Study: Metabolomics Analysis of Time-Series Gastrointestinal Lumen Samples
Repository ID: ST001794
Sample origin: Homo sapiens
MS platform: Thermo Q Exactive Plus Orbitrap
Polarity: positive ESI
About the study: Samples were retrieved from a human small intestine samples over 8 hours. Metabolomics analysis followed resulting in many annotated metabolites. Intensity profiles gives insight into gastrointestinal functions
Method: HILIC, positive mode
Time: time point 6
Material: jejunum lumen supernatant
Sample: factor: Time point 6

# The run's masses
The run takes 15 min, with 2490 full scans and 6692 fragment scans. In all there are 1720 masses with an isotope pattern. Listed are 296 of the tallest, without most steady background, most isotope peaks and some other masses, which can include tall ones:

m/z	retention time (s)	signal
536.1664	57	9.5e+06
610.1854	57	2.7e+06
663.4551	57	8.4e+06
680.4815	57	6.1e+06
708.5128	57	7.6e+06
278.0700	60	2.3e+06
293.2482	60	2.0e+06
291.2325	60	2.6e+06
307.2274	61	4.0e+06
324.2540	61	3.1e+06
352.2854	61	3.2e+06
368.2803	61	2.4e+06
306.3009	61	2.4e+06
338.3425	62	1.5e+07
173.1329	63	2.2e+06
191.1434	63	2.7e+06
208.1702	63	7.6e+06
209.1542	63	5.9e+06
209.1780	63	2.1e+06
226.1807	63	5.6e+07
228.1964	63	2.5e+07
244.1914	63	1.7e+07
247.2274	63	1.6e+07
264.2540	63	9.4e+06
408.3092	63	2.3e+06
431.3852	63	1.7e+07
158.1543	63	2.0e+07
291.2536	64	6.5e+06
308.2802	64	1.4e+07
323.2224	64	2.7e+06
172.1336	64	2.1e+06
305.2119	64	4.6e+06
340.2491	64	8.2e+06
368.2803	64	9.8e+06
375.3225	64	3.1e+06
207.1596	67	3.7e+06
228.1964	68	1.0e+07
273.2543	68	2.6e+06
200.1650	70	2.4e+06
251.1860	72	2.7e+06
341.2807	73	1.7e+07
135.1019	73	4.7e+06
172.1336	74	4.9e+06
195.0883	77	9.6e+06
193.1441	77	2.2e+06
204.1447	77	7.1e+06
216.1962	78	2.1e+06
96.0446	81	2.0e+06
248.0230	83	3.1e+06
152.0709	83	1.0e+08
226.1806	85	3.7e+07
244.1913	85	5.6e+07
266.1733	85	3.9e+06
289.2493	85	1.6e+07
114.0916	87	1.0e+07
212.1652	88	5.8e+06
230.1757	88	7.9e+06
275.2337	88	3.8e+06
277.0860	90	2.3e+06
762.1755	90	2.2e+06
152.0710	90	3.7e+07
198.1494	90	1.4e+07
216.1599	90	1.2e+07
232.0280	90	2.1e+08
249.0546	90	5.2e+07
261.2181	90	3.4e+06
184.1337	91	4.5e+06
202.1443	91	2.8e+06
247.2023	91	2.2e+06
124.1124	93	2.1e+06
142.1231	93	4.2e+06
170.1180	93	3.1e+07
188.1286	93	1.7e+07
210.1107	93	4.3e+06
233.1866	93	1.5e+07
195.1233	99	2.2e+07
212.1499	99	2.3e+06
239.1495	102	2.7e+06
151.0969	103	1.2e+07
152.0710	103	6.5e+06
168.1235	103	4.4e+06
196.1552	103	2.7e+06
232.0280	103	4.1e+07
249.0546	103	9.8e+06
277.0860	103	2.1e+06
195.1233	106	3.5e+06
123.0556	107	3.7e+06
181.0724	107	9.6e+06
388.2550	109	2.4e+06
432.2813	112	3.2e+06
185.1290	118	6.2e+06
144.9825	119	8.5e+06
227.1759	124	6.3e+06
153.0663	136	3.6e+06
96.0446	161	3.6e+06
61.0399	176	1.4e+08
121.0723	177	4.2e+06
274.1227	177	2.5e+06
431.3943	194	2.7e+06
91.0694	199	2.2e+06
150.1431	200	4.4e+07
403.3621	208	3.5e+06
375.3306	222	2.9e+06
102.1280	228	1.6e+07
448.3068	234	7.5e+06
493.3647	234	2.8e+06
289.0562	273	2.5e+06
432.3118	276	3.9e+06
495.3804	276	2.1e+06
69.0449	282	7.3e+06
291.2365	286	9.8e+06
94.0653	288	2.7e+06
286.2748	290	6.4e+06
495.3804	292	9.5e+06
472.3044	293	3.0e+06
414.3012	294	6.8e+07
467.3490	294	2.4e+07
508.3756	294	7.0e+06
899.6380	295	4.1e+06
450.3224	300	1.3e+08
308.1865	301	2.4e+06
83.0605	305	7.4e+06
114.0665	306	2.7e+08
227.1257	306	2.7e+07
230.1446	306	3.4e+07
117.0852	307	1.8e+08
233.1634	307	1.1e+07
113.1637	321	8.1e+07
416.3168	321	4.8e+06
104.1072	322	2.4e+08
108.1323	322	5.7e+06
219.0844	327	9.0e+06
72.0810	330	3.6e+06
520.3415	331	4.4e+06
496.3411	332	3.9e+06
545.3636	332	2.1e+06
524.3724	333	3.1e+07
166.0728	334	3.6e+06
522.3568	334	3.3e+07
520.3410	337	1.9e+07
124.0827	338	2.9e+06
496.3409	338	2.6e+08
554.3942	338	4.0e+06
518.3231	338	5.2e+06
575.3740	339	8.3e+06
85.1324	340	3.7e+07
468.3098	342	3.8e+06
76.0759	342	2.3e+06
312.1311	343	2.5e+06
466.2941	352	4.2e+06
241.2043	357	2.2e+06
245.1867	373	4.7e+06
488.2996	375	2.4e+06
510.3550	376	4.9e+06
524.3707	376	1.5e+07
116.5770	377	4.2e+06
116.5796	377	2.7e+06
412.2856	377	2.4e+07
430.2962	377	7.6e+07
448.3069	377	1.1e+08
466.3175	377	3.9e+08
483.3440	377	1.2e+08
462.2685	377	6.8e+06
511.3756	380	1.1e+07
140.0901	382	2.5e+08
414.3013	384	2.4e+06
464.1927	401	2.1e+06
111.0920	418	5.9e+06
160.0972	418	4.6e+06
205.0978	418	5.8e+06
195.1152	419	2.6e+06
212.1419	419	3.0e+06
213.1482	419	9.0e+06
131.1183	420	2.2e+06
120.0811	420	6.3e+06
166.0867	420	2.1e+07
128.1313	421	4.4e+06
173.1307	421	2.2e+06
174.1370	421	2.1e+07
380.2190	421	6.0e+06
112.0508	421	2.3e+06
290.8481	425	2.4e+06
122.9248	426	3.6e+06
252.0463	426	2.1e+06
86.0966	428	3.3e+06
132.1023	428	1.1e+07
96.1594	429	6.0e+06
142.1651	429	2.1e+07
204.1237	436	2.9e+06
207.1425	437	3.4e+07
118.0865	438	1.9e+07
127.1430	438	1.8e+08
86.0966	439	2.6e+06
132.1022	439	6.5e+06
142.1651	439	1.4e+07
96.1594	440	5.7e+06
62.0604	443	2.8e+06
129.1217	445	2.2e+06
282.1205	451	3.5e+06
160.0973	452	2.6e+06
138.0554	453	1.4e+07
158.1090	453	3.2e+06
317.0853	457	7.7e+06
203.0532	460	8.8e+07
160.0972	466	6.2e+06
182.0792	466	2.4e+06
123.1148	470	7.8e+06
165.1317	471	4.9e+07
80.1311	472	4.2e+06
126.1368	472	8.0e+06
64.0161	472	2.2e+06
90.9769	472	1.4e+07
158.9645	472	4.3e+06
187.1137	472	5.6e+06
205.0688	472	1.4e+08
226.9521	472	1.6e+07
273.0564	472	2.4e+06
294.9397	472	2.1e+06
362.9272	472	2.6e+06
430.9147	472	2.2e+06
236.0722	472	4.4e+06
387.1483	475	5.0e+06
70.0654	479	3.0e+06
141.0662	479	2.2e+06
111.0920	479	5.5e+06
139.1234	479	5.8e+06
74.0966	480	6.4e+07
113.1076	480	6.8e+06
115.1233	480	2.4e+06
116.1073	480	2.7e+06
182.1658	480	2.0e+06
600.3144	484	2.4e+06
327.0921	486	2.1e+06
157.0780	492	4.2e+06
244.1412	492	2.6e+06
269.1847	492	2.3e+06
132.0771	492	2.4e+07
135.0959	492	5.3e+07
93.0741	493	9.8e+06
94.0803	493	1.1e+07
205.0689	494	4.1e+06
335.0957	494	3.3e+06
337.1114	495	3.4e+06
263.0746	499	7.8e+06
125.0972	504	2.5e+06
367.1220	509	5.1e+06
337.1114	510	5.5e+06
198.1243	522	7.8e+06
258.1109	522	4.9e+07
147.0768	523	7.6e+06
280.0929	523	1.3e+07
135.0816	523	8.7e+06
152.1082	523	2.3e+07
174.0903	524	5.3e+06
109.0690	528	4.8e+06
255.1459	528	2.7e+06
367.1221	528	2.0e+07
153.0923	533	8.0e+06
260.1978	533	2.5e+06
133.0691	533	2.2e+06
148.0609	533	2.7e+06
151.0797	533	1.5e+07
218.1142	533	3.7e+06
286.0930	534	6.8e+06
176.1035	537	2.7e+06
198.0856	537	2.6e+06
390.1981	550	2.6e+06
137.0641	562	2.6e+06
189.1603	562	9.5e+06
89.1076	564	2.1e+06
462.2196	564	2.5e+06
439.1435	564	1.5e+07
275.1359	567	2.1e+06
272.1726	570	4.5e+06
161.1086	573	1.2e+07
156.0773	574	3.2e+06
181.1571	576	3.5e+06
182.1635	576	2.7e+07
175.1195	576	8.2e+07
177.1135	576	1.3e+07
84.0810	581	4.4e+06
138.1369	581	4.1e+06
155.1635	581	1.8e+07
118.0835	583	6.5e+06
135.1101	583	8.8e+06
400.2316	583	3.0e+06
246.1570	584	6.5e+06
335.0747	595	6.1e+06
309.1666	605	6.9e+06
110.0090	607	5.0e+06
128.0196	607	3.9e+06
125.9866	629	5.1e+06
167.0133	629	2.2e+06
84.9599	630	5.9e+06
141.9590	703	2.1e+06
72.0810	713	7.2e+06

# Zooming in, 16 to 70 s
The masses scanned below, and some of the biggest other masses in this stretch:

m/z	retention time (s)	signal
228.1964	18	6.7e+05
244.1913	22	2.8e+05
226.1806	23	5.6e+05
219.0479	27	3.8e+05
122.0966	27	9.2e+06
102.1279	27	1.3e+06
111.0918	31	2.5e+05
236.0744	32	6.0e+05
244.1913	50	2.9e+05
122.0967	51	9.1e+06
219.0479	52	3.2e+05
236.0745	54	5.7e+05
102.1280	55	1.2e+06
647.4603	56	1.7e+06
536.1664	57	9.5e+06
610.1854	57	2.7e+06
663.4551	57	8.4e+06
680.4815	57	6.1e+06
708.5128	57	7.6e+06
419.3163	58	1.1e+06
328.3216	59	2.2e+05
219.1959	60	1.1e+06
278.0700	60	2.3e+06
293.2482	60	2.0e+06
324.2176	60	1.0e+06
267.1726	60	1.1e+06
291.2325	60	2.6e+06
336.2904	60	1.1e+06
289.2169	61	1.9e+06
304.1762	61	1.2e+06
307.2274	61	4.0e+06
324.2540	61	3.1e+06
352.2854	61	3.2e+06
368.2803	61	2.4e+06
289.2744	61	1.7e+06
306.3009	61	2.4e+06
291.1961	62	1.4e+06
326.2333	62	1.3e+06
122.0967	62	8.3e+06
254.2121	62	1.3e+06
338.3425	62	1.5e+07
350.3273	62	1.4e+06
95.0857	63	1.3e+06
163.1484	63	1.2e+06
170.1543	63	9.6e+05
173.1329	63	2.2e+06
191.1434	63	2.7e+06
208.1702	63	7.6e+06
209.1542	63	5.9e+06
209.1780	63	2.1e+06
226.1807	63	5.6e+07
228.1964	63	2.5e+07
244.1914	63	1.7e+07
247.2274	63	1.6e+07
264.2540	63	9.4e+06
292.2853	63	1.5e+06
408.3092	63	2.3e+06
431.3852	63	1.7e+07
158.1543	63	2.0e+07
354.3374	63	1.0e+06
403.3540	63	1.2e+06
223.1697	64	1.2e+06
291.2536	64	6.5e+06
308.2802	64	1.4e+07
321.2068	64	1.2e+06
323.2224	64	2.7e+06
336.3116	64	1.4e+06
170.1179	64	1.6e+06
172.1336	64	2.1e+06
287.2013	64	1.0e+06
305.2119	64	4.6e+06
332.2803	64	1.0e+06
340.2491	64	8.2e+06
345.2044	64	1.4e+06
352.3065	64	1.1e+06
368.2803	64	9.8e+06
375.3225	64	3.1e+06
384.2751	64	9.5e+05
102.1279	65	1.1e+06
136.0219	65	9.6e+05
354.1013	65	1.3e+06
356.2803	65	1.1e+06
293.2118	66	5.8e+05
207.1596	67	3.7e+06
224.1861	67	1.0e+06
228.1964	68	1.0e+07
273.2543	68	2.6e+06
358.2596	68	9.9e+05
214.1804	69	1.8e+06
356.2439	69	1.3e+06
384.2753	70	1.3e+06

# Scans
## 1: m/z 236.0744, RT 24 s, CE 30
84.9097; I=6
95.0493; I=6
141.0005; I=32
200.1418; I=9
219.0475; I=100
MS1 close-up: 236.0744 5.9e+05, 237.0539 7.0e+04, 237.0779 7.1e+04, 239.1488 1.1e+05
Composition C12H14NO2S+; not identified further.
Annotated peaks: m/z 219.0475 C12H11O2S+ | m/z 141.0005 C6H5O2S+ | m/z 95.0493 C6H7O+

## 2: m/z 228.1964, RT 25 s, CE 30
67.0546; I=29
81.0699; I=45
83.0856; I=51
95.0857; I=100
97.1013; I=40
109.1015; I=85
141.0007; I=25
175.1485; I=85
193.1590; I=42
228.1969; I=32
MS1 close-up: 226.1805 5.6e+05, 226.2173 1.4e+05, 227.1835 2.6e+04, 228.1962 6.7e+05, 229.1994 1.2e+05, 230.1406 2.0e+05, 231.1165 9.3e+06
Composition C13H26NO2+; not identified further. Likely class: Fatty Acyls.
Annotated peaks: m/z 228.1969 C13H26NO2+ precursor | m/z 193.1590 C13H21O+ | m/z 175.1485 C13H19+ | m/z 109.1015 C8H13+ | m/z 97.1013 C7H13+ | m/z 95.0857 C7H11+ | m/z 83.0856 C6H11+ | m/z 81.0699 C6H9+ | m/z 67.0546 C5H7+

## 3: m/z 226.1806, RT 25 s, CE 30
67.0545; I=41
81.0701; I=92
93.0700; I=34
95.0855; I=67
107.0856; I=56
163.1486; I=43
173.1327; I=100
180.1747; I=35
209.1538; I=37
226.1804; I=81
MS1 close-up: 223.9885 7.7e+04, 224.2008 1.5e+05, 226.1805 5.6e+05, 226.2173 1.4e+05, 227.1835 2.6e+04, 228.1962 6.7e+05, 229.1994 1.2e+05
Composition C13H24NO2+; not identified further.
Annotated peaks: m/z 226.1804 C13H24NO2+ precursor | m/z 209.1538 C13H21O2+ | m/z 180.1747 C12H22N+ | m/z 173.1327 C13H17+ | m/z 163.1486 C12H19+ | m/z 107.0856 C8H11+ | m/z 95.0855 C7H11+ | m/z 93.0700 C7H9+ | m/z 81.0701 C6H9+ | m/z 67.0545 C5H7+

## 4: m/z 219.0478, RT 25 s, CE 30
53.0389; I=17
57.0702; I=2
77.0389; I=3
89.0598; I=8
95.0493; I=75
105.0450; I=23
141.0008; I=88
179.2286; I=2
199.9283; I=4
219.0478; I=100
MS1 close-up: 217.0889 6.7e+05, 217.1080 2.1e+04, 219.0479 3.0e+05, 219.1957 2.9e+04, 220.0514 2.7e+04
C12H11O2S+; most likely C12H10O2S as [M+H]+. No structure assigned. Likely class: Benzene and substituted derivatives.
Structure candidates for C12H10O2S [M+H]+, most likely first: 0.45 Diphenylsulfone, O=S(=O)(c1ccccc1)c1ccccc1 | 0.55 something else
Annotated peaks: m/z 219.0478 C12H11O2S+ precursor | m/z 141.0008 C6H5O2S+ | m/z 95.0493 C6H7O+ | m/z 53.0389 C4H5+

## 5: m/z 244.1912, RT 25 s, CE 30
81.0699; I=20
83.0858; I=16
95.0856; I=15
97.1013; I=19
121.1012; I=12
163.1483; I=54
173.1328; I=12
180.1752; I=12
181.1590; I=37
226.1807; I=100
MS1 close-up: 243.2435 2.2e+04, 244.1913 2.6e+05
C13H26NO3+; most likely C13H25NO3 as [M+H]+. No structure assigned.
Structure candidates for C13H25NO3 [M+H]+, most likely first: 0.16 12-formamidododecanoic acid, O=CNCCCCCCCCCCCC(=O)O | 0.09 N-Undecanoylglycine, CCCCCCCCCCC(=O)NCC(=O)O | 0.03 13-amino-13-oxotridecanoic acid, NC(=O)CCCCCCCCCCCC(=O)O (in silico) | 0.72 something else
Annotated peaks: m/z 226.1807 C13H24NO2+ | m/z 181.1590 C12H21O+ | m/z 180.1752 C12H22N+ | m/z 173.1328 C13H17+ | m/z 163.1483 C12H19+ | m/z 121.1012 C9H13+ | m/z 97.1013 C7H13+ | m/z 95.0856 C7H11+ | m/z 83.0858 C6H11+ | m/z 81.0699 C6H9+

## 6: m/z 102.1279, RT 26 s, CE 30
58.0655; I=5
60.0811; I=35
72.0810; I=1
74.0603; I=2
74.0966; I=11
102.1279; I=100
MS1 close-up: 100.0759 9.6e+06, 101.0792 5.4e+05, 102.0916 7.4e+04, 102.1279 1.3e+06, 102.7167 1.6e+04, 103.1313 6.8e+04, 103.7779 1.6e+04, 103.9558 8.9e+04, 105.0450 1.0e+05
Composition C6H16N+; not identified further. Likely class: Organonitrogen compounds.
Annotated peaks: m/z 102.1279 C6H16N+ precursor | m/z 74.0966 C4H12N+ | m/z 60.0811 C3H10N+ | m/z 58.0655 C3H8N+

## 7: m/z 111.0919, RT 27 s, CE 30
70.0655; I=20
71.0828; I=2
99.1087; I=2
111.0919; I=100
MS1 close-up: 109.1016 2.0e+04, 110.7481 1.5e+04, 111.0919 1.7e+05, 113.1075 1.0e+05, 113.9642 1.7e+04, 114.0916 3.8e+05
Composition C6H11N2+; not identified further.
Annotated peaks: m/z 111.0919 C6H11N2+ precursor | m/z 70.0655 C4H8N+

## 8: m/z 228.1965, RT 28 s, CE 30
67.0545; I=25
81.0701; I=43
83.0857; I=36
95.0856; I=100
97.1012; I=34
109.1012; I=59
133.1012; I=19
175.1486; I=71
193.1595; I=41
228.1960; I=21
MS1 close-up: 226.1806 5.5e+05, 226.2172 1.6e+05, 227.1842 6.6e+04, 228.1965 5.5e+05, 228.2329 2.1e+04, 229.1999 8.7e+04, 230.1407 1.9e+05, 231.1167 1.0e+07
Composition C13H26NO2+; not identified further.
Annotated peaks: m/z 228.1960 C13H26NO2+ precursor | m/z 193.1595 C13H21O+ | m/z 175.1486 C13H19+ | m/z 133.1012 C10H13+ | m/z 109.1012 C8H13+ | m/z 97.1012 C7H13+ | m/z 95.0856 C7H11+ | m/z 83.0857 C6H11+ | m/z 81.0701 C6H9+ | m/z 67.0545 C5H7+

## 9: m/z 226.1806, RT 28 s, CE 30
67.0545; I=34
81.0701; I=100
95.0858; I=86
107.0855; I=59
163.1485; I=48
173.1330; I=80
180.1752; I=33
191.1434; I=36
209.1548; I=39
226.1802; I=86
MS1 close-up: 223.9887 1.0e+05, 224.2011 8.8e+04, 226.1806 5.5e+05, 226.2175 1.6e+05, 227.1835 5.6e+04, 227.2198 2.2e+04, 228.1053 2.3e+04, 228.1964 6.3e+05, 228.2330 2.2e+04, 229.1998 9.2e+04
Composition C13H24NO2+; not identified further.
Annotated peaks: m/z 226.1802 C13H24NO2+ precursor | m/z 209.1548 C13H21O2+ | m/z 191.1434 C13H19O+ | m/z 180.1752 C12H22N+ | m/z 173.1330 C13H17+ | m/z 163.1485 C12H19+ | m/z 107.0855 C8H11+ | m/z 95.0858 C7H11+ | m/z 81.0701 C6H9+ | m/z 67.0545 C5H7+

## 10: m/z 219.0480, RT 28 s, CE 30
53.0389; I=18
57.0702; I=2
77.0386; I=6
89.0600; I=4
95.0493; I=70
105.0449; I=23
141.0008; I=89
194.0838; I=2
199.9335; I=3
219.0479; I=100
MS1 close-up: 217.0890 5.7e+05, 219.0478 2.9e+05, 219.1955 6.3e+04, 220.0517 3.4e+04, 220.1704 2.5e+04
C12H11O2S+; most likely C12H10O2S as [M+H]+. No structure assigned. Likely class: Benzene and substituted derivatives.
Structure candidates for C12H10O2S [M+H]+, most likely first: 0.45 Diphenylsulfone, O=S(=O)(c1ccccc1)c1ccccc1 | 0.55 something else
Annotated peaks: m/z 219.0479 C12H11O2S+ precursor | m/z 141.0008 C6H5O2S+ | m/z 95.0493 C6H7O+ | m/z 77.0386 C6H5+ | m/z 53.0389 C4H5+

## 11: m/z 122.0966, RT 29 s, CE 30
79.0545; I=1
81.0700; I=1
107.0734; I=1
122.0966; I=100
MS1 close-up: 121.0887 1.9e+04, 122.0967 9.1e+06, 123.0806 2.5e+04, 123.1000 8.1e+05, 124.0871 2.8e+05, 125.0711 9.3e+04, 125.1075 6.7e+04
Composition C8H12N+; not identified further.
Annotated peaks: m/z 122.0966 C8H12N+ precursor | m/z 107.0734 C7H9N+• | m/z 81.0700 C6H9+ | m/z 79.0545 C6H7+

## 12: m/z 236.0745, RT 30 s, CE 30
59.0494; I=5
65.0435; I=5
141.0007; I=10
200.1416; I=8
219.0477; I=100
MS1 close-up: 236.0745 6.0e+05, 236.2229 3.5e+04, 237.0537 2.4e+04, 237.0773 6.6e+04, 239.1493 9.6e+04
Composition C12H14NO2S+; not identified further.
Annotated peaks: m/z 219.0477 C12H11O2S+ | m/z 141.0007 C6H5O2S+ | m/z 59.0494 C3H7O+

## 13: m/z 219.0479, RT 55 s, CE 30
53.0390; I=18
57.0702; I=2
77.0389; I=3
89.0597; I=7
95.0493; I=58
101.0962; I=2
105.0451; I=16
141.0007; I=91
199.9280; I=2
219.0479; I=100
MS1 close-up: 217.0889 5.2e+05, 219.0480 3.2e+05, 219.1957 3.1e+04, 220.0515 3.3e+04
C12H11O2S+; most likely C12H10O2S as [M+H]+. No structure assigned.
Structure candidates for C12H10O2S [M+H]+, most likely first: 0.45 Diphenylsulfone, O=S(=O)(c1ccccc1)c1ccccc1 | 0.55 something else
Annotated peaks: m/z 219.0479 C12H11O2S+ precursor | m/z 141.0007 C6H5O2S+ | m/z 95.0493 C6H7O+ | m/z 53.0390 C4H5+

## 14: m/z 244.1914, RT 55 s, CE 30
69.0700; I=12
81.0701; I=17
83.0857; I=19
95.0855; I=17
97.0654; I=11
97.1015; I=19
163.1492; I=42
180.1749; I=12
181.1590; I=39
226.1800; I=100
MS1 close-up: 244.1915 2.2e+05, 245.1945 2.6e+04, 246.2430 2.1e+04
C13H26NO3+; most likely C13H25NO3 as [M+H]+. No structure assigned.
Structure candidates for C13H25NO3 [M+H]+, most likely first: 0.16 12-formamidododecanoic acid, O=CNCCCCCCCCCCCC(=O)O | 0.09 N-Undecanoylglycine, CCCCCCCCCCC(=O)NCC(=O)O | 0.03 13-amino-13-oxotridecanoic acid, NC(=O)CCCCCCCCCCCC(=O)O (in silico) | 0.72 something else
Annotated peaks: m/z 226.1800 C13H24NO2+ | m/z 181.1590 C12H21O+ | m/z 180.1749 C12H22N+ | m/z 163.1492 C12H19+ | m/z 97.1015 C7H13+ | m/z 97.0654 C6H9O+ | m/z 95.0855 C7H11+ | m/z 83.0857 C6H11+ | m/z 81.0701 C6H9+ | m/z 69.0700 C5H9+

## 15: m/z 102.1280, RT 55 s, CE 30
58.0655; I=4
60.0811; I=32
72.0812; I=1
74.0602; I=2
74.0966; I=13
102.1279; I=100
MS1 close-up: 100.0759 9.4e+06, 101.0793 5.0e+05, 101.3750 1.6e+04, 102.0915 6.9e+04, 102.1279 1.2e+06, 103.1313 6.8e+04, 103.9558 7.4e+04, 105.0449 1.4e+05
Composition C6H16N+; not identified further. Likely class: Organonitrogen compounds.
Annotated peaks: m/z 102.1279 C6H16N+ precursor | m/z 74.0966 C4H12N+ | m/z 60.0811 C3H10N+ | m/z 58.0655 C3H8N+

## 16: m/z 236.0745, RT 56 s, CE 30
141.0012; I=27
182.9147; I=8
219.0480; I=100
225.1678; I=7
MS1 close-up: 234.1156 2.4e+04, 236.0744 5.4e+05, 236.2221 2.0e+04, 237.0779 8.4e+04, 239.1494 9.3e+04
Composition C12H14NO2S+; not identified further.
Annotated peaks: m/z 219.0480 C12H11O2S+ | m/z 141.0012 C6H5O2S+

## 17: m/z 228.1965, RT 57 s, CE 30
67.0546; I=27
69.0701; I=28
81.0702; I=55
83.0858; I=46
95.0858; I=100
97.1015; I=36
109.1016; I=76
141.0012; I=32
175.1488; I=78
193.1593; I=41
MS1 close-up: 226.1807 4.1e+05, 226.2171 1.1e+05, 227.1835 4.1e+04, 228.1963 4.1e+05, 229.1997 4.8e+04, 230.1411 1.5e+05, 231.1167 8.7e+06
Composition C13H26NO2+; not identified further. Likely class: Fatty Acyls.
Annotated peaks: m/z 193.1593 C13H21O+ | m/z 175.1488 C13H19+ | m/z 109.1016 C8H13+ | m/z 97.1015 C7H13+ | m/z 95.0858 C7H11+ | m/z 83.0858 C6H11+ | m/z 81.0702 C6H9+ | m/z 69.0701 C5H9+ | m/z 67.0546 C5H7+

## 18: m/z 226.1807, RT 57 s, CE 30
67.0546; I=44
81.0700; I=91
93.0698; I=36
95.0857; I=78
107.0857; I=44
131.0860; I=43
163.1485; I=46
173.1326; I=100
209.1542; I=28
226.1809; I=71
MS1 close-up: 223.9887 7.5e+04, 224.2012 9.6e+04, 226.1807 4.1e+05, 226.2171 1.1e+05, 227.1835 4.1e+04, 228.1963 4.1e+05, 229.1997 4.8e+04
Composition C13H24NO2+; not identified further.
Annotated peaks: m/z 226.1809 C13H24NO2+ precursor | m/z 209.1542 C13H21O2+ | m/z 173.1326 C13H17+ | m/z 163.1485 C12H19+ | m/z 131.0860 C10H11+ | m/z 107.0857 C8H11+ | m/z 95.0857 C7H11+ | m/z 93.0698 C7H9+ | m/z 81.0700 C6H9+ | m/z 67.0546 C5H7+

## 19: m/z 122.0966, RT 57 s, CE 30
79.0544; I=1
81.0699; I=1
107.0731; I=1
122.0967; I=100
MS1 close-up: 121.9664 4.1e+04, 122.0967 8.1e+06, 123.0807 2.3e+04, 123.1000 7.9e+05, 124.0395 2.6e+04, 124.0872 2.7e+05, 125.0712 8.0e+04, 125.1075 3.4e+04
Composition C8H12N+; not identified further.
Annotated peaks: m/z 122.0967 C8H12N+ precursor | m/z 107.0731 C7H9N+• | m/z 81.0699 C6H9+ | m/z 79.0544 C6H7+

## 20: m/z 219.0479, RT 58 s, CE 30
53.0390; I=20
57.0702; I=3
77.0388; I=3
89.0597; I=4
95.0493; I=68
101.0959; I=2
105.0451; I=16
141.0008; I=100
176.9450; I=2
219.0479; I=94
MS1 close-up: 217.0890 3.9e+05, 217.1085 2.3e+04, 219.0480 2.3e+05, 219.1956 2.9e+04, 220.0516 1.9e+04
Composition C12H11O2S+; not identified further.
Annotated peaks: m/z 219.0479 C12H11O2S+ precursor | m/z 141.0008 C6H5O2S+ | m/z 95.0493 C6H7O+ | m/z 53.0390 C4H5+

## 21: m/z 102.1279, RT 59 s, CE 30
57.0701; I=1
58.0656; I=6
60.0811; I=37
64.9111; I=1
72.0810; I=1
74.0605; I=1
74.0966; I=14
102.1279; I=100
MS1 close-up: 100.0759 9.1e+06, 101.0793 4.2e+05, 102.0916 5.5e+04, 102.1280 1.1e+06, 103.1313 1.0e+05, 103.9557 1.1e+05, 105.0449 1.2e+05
Composition C6H16N+; not identified further.
Annotated peaks: m/z 102.1279 C6H16N+ precursor | m/z 74.0966 C4H12N+ | m/z 60.0811 C3H10N+ | m/z 58.0656 C3H8N+

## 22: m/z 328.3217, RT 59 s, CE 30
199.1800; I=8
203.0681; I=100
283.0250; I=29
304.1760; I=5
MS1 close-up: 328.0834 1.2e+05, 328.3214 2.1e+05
Composition C20H42NO2+; not identified further. Much of the strong signal is not assigned to this ion.

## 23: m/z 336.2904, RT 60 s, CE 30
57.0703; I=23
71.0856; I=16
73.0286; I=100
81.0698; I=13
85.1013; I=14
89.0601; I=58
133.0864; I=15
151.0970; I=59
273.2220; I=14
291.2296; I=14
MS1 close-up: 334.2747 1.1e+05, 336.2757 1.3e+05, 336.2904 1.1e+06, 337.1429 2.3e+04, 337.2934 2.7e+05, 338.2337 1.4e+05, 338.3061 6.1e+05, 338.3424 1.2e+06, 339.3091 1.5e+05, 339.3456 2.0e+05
Ion formula probably C21H38NO2+.
Annotated peaks: m/z 273.2220 C19H29O+ | m/z 85.1013 C6H13+ | m/z 81.0698 C6H9+ | m/z 73.0286 C3H5O2+ | m/z 71.0856 C5H11+ | m/z 57.0703 C4H9+

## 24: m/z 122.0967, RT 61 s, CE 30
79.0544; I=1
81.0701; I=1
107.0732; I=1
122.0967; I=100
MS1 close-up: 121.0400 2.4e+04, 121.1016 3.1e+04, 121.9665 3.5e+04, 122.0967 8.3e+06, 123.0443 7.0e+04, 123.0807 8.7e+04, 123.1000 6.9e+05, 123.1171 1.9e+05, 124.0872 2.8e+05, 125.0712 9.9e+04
Composition C8H12N+; not identified further.
Annotated peaks: m/z 122.0967 C8H12N+ precursor | m/z 107.0732 C7H9N+• | m/z 81.0701 C6H9+ | m/z 79.0544 C6H7+

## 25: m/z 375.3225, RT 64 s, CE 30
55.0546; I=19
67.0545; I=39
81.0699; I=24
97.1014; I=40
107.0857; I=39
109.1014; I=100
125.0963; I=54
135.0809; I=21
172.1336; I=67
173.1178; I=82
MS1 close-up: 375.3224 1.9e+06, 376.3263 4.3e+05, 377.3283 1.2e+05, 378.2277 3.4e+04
Formula only (level 4): ion C20H43N2O4+; adduct uncertain.
Annotated peaks: m/z 173.1178 C9H17O3+ | m/z 172.1336 C9H18NO2+ | m/z 135.0809 C9H11O+ | m/z 125.0963 C8H13O+ | m/z 109.1014 C8H13+ | m/z 107.0857 C8H11+ | m/z 97.1014 C7H13+ | m/z 81.0699 C6H9+ | m/z 67.0545 C5H7+ | m/z 55.0546 C4H7+

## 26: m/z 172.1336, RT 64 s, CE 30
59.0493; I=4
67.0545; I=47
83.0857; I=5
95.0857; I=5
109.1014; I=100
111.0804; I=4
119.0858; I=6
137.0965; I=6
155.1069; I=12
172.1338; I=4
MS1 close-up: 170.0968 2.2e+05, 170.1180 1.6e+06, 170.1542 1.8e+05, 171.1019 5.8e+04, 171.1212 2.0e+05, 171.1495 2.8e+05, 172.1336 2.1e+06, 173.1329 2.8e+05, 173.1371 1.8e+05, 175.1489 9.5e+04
Appears at about the same time as scan 25, whose fragments include this mass, so it may be a piece formed before the scan. From this scan alone: Composition C9H18NO2+; not identified further.
Annotated peaks: m/z 172.1338 C9H18NO2+ precursor | m/z 155.1069 C9H15O2+ | m/z 137.0965 C9H13O+ | m/z 119.0858 C9H11+ | m/z 109.1014 C8H13+ | m/z 95.0857 C7H11+ | m/z 83.0857 C6H11+ | m/z 67.0545 C5H7+ | m/z 59.0493 C3H7O+

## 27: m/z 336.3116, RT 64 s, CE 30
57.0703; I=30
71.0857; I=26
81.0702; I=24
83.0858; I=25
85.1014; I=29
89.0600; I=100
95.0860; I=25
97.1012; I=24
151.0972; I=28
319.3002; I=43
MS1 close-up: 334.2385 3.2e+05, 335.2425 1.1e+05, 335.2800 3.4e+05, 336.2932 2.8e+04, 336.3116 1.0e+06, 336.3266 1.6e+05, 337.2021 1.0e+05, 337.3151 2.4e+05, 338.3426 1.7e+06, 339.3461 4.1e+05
[M+NH4]+ of C18H38O4; probably Triethylene Glycol Monododecyl Ether, CCCCCCCCCCCCOCCOCCOCCO or a near isomer.
Annotated peaks: m/z 151.0972 C6H15O4+ | m/z 97.1012 C7H13+ | m/z 95.0860 C7H11+ | m/z 85.1014 C6H13+ | m/z 83.0858 C6H11+ | m/z 81.0702 C6H9+ | m/z 71.0857 C5H11+ | m/z 57.0703 C4H9+

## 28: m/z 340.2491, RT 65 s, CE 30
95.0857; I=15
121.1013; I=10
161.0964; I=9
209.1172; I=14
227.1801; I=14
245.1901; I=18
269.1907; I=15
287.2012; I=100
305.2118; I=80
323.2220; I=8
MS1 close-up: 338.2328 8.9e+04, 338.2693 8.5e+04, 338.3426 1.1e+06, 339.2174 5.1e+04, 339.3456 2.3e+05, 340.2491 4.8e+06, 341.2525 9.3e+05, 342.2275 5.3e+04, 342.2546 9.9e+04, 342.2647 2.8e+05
C19H34NO4+; most likely C19H30O4 as [M+NH4]+. No structure assigned.
Annotated peaks: m/z 323.2220 C19H31O4+ | m/z 305.2118 C19H29O3+ | m/z 287.2012 C19H27O2+ | m/z 269.1907 C19H25O+ | m/z 245.1901 C17H25O+ | m/z 227.1801 C17H23+ | m/z 209.1172 C12H17O3+ | m/z 161.0964 C11H13O+ | m/z 121.1013 C9H13+ | m/z 95.0857 C7H11+

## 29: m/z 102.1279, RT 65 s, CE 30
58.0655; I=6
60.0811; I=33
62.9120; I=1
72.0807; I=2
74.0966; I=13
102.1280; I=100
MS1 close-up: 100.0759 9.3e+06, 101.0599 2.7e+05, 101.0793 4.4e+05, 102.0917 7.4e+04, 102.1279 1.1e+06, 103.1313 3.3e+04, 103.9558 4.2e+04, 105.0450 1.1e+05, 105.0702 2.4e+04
Composition C6H16N+; not identified further. Likely class: Organonitrogen compounds.
Annotated peaks: m/z 102.1280 C6H16N+ precursor | m/z 74.0966 C4H12N+ | m/z 72.0807 C4H10N+ | m/z 60.0811 C3H10N+ | m/z 58.0655 C3H8N+

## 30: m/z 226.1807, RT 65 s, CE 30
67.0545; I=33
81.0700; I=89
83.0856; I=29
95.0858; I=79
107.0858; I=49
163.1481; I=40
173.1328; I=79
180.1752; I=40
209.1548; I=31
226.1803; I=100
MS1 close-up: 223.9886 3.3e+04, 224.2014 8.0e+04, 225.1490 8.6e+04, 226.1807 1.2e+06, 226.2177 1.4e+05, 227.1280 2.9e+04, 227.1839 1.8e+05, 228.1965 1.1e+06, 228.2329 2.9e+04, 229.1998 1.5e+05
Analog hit: Brassylic acid | O=C(O)CCCCCCCCCCCC(=O)O | [M+H-H2O]+ | delta -0.9840 | +HN -O. (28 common, 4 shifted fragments) Ion formula C13H24NO2+. Likely change: O replaced by NH (such as acid to amide). The scaffold is a hypothesis.
Annotated peaks: m/z 226.1803 C13H24NO2+ precursor | m/z 209.1548 C13H21O2+ | m/z 180.1752 C12H22N+ | m/z 173.1328 C13H17+ | m/z 163.1481 C12H19+ | m/z 107.0858 C8H11+ | m/z 95.0858 C7H11+ | m/z 83.0856 C6H11+ | m/z 81.0700 C6H9+

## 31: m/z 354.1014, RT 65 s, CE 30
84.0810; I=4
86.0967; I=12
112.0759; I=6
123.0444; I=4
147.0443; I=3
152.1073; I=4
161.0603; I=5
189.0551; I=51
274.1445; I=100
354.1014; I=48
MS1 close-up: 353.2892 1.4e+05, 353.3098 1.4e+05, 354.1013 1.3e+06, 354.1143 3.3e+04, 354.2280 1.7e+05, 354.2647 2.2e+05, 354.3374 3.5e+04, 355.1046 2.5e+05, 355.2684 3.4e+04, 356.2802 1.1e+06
C16H20NO6S+; most likely C16H19NO6S as [M+H]+. No structure assigned.
Structure candidates for C16H19NO6S [M+H]+, most likely first: 0.08 O=C(C=CC=Cc1ccc(O)c(OS(=O)(=O)O)c1)N1CCCCC1 (in silico) | 0.07 O=C(C=CC=Cc1ccc(OS(=O)(=O)O)c(O)c1)N1CCCCC1 (in silico) | 0.85 something else
Annotated peaks: m/z 354.1014 C16H20NO6S+ precursor | m/z 274.1445 C16H20NO3+ | m/z 189.0551 C11H9O3+ | m/z 161.0603 C10H9O2+ | m/z 123.0444 C7H7O2+ | m/z 112.0759 C6H10NO+ | m/z 86.0967 C5H12N+ | m/z 84.0810 C5H10N+

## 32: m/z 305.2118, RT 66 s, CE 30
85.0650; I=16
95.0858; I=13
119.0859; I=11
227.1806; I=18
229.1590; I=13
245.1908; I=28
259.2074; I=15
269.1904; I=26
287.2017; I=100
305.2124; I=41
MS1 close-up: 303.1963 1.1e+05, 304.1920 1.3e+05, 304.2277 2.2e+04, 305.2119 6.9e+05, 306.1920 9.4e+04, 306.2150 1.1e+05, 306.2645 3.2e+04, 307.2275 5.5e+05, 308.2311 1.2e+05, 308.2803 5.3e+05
Elutes with scan 28, whose fragments include this mass, so it may be a piece formed before the scan. Going by this scan only: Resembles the [M+H]+ spectrum of parthenolide (C=C1C(=O)OC2C1CCC(C)=CCCC1(C)OC21, m/z 249.1485); the precursor differs by +C4H8. 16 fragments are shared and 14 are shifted. Formula C19H28O3, [M+H]+. Treat the relationship as a lead only.
Annotated peaks: m/z 305.2124 C19H29O3+ precursor | m/z 287.2017 C19H27O2+ | m/z 269.1904 C19H25O+ | m/z 245.1908 C17H25O+ | m/z 229.1590 C16H21O+ | m/z 227.1806 C17H23+ | m/z 119.0859 C9H11+ | m/z 95.0858 C7H11+

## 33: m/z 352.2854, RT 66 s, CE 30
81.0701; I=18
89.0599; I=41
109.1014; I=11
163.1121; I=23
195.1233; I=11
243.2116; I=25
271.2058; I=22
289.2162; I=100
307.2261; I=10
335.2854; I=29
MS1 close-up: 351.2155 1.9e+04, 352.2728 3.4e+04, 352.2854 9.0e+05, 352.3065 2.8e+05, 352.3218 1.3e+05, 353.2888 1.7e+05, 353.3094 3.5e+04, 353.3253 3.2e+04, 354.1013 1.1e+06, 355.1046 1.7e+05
C21H38NO3+; most likely C21H34O3 as [M+NH4]+. No structure assigned.
Annotated peaks: m/z 289.2162 C19H29O2+ | m/z 271.2058 C19H27O+ | m/z 243.2116 C18H27+ | m/z 163.1121 C11H15O+ | m/z 109.1014 C8H13+ | m/z 81.0701 C6H9+

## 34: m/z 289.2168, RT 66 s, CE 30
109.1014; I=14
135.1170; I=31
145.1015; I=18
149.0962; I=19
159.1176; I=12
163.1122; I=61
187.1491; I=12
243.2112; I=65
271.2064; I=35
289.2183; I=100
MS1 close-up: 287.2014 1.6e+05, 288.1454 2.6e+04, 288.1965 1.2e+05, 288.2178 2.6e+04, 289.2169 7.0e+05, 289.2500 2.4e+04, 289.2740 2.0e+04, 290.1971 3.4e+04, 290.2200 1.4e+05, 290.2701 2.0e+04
Composition C19H29O2+; not identified further.
Annotated peaks: m/z 289.2183 C19H29O2+ precursor | m/z 271.2064 C19H27O+ | m/z 243.2112 C18H27+ | m/z 187.1491 C14H19+ | m/z 163.1122 C11H15O+ | m/z 159.1176 C12H15+ | m/z 149.0962 C10H13O+ | m/z 145.1015 C11H13+ | m/z 135.1170 C10H15+ | m/z 109.1014 C8H13+

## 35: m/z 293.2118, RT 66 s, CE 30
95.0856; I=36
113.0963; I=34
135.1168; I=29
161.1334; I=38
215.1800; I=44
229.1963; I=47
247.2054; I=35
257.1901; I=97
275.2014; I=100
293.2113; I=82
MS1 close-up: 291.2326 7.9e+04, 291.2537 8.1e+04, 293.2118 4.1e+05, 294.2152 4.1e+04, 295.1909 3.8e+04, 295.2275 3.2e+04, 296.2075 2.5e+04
Composition C18H29O3+; not identified further.
Annotated peaks: m/z 293.2113 C18H29O3+ precursor | m/z 275.2014 C18H27O2+ | m/z 257.1901 C18H25O+ | m/z 247.2054 C17H27O+ | m/z 229.1963 C17H25+ | m/z 215.1800 C16H23+ | m/z 161.1334 C12H17+ | m/z 135.1168 C10H15+ | m/z 113.0963 C7H13O+ | m/z 95.0856 C7H11+

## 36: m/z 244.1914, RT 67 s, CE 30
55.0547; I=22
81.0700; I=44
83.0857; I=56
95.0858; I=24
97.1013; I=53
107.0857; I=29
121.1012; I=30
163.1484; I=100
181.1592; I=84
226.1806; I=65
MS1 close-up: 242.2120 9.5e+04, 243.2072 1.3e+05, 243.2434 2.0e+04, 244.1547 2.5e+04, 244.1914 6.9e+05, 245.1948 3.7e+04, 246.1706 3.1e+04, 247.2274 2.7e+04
C13H26NO3+; most likely C13H25NO3 as [M+H]+. No structure assigned.
Structure candidates for C13H25NO3 [M+H]+, most likely first: 0.13 13-amino-13-oxotridecanoic acid, NC(=O)CCCCCCCCCCCC(=O)O (in silico) | 0.87 something else
Annotated peaks: m/z 226.1806 C13H24NO2+ | m/z 181.1592 C12H21O+ | m/z 163.1484 C12H19+ | m/z 121.1012 C9H13+ | m/z 107.0857 C8H11+ | m/z 97.1013 C7H13+ | m/z 95.0858 C7H11+ | m/z 83.0857 C6H11+ | m/z 81.0700 C6H9+ | m/z 55.0547 C4H7+

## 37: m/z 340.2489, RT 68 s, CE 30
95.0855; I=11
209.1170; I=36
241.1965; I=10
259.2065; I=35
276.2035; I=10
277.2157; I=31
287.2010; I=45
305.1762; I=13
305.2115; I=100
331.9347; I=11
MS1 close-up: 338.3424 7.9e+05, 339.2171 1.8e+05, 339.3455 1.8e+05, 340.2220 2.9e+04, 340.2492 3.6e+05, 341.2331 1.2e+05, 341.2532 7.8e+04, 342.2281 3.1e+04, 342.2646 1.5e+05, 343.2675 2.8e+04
C19H34NO4+; most likely C19H30O4 as [M+NH4]+. No structure assigned.
Structure candidates for C19H30O4 [M+NH4]+, most likely first: 0.37 CC12CCCC1C1CCC(CC(=O)O)C(C)(CC(=O)O)C1CC2 | 0.05 CC1(C(=O)O)CCC2C(CCC3CCCCC32C)C1CC(=O)O | 0.03 CC(=CC(=O)O)CCC1CCCC2C(C)(C(=O)O)CCCC12C | 0.55 something else
Annotated peaks: m/z 305.2115 C19H29O3+ | m/z 287.2010 C19H27O2+ | m/z 259.2065 C18H27O+ | m/z 241.1965 C18H25+ | m/z 209.1170 C12H17O3+ | m/z 95.0855 C7H11+

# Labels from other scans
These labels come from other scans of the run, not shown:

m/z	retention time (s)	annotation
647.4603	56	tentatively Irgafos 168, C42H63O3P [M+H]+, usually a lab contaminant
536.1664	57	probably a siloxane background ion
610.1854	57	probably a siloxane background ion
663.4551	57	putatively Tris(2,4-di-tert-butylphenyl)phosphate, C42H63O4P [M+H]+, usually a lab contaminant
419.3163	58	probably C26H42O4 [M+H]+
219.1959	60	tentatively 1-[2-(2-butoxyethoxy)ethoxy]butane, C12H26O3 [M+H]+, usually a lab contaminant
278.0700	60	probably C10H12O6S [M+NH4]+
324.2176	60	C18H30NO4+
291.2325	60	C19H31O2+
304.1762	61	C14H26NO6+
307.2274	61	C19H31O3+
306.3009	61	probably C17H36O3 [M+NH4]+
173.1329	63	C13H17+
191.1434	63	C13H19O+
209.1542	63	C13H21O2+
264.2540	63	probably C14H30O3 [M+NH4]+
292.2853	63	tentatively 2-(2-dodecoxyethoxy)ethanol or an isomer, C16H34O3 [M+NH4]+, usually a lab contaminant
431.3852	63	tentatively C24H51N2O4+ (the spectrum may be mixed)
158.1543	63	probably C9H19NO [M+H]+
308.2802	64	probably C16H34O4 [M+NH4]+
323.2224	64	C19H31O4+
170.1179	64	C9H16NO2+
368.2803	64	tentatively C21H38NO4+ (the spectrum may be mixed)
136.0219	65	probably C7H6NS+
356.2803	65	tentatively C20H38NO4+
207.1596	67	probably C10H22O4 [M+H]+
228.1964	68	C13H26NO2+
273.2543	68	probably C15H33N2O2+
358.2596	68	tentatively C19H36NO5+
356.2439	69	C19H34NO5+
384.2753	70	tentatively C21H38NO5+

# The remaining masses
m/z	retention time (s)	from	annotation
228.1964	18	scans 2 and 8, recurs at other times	C13H26NO2+ (perhaps background, or a peak's tail)
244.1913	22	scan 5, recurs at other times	probably C13H25NO3 [M+H]+ (perhaps background, or a peak's tail)
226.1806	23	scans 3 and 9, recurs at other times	C13H24NO2+ (perhaps background, or a peak's tail)
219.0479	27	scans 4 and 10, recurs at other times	probably C12H10O2S [M+H]+ (perhaps background, or a peak's tail)
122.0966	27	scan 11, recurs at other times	C8H12N+ (perhaps background, or a peak's tail)
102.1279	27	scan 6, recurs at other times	C6H16N+ (perhaps background, or a peak's tail)
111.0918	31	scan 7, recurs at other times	C6H11N2+ (perhaps background, or a peak's tail)
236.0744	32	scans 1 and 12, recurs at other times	C12H14NO2S+ (perhaps background, or a peak's tail)
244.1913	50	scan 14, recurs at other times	probably C13H25NO3 [M+H]+ (perhaps background, or a peak's tail)
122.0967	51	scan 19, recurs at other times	C8H12N+ (perhaps background, or a peak's tail)
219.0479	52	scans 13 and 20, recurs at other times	probably C12H10O2S [M+H]+ (perhaps background, or a peak's tail)
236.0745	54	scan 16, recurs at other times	C12H14NO2S+ (perhaps background, or a peak's tail)
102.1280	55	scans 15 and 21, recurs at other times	C6H16N+ (perhaps background, or a peak's tail)
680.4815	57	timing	probably [M+NH4]+ of the molecule that gives 663.4551 (putatively Tris(2,4-di-tert-butylphenyl)phosphate), usually a lab contaminant
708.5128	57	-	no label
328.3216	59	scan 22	probably C20H42NO2+ (the spectrum may be mixed)
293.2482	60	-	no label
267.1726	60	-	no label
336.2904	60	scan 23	tentatively C21H38NO2+
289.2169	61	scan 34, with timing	probably [M+H-H2O]+ of the molecule that gives 307.2274 (C19H30O3)
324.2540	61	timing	probably [M+NH4]+ of the molecule that gives 307.2274 (C19H30O3)
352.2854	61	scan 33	probably C21H34O3 [M+NH4]+
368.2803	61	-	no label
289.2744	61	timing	probably [M+H]+ of the molecule that gives 306.3009 (C17H36O3)
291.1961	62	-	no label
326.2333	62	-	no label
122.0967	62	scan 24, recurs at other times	C8H12N+ (perhaps background, or a peak's tail)
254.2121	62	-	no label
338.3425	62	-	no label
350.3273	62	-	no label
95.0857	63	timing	probably an in-source fragment of the molecule that gives 336.3116 (likely Triethylene Glycol Monododecyl Ether or an isomer), usually a lab contaminant
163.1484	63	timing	probably an in-source fragment of the molecule that gives 244.1914 (C13H25NO3)
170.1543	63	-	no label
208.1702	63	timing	probably [M+H-2H2O]+ of the molecule that gives 244.1914 (C13H25NO3)
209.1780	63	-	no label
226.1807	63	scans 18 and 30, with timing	probably [M+H-H2O]+ of the molecule that gives 244.1914 (C13H25NO3)
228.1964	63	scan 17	C13H26NO2+
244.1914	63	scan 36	probably C13H25NO3 [M+H]+
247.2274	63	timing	probably [M+H]+ of the molecule that gives 264.2540 (C14H30O3)
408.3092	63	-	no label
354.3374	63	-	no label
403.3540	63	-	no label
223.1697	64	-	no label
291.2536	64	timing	probably [M+H]+ of the molecule that gives 308.2802 (C16H34O4)
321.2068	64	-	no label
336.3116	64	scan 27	likely Triethylene Glycol Monododecyl Ether or an isomer, C18H38O4 [M+NH4]+, usually a lab contaminant
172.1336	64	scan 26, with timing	C9H18NO2+, probably an in-source fragment of the molecule that gives 375.3225 (C20H43N2O4+)
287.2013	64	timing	probably [M+H-2H2O]+ of the molecule that gives 340.2491 (C19H30O4)
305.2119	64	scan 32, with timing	C19H29O3+, probably an in-source fragment of the molecule that gives 340.2491 (C19H30O4)
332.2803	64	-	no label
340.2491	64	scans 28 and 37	probably C19H30O4 [M+NH4]+
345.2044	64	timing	probably [M+Na]+ of the molecule that gives 340.2491 (C19H30O4)
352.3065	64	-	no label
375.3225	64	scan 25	C20H43N2O4+
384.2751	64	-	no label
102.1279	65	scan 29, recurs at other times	C6H16N+ (perhaps background, or a peak's tail)
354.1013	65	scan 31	probably C16H19NO6S [M+H]+
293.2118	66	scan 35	C18H29O3+
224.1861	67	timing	probably [M+NH4]+ of the molecule that gives 207.1596 (C10H22O4)
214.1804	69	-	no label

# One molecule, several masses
- At 57 s, 2 masses probably come from one molecule, putatively Tris(2,4-di-tert-butylphenyl)phosphate (C42H63O4P), usually a lab contaminant: 663.4551 [M+H]+ and 680.4815 [M+NH4]+.
- At 61 s, 3 masses probably come from one molecule, C19H30O3: 307.2274 [M+H]+, 324.2540 [M+NH4]+ and 289.2169 [M+H-H2O]+.
- At 61 s, 2 masses probably come from one molecule, C17H36O3: 306.3009 [M+NH4]+ and 289.2744 [M+H]+.
- At 63 s, 4 masses probably come from one molecule, C13H25NO3: 244.1914 [M+H]+, 226.1807 [M+H-H2O]+, 208.1702 [M+H-2H2O]+ and 163.1484 fragment.
- At 63 s, 2 masses probably come from one molecule, C14H30O3: 264.2540 [M+NH4]+ and 247.2274 [M+H]+.
- At 64 s, 2 masses probably come from one molecule, likely Triethylene Glycol Monododecyl Ether or an isomer (C18H38O4), usually a lab contaminant: 336.3116 [M+NH4]+ and 95.0857 fragment.
- At 64 s, 2 masses probably come from one molecule, C16H34O4: 308.2802 [M+NH4]+ and 291.2536 [M+H]+.
- At 64 s, 4 masses probably come from one molecule, C19H30O4: 340.2491 [M+NH4]+, 345.2044 [M+Na]+, 287.2013 [M+H-2H2O]+ and 305.2119 fragment.
- At 67 s, 2 masses probably come from one molecule, C10H22O4: 207.1596 [M+H]+ and 224.1861 [M+NH4]+.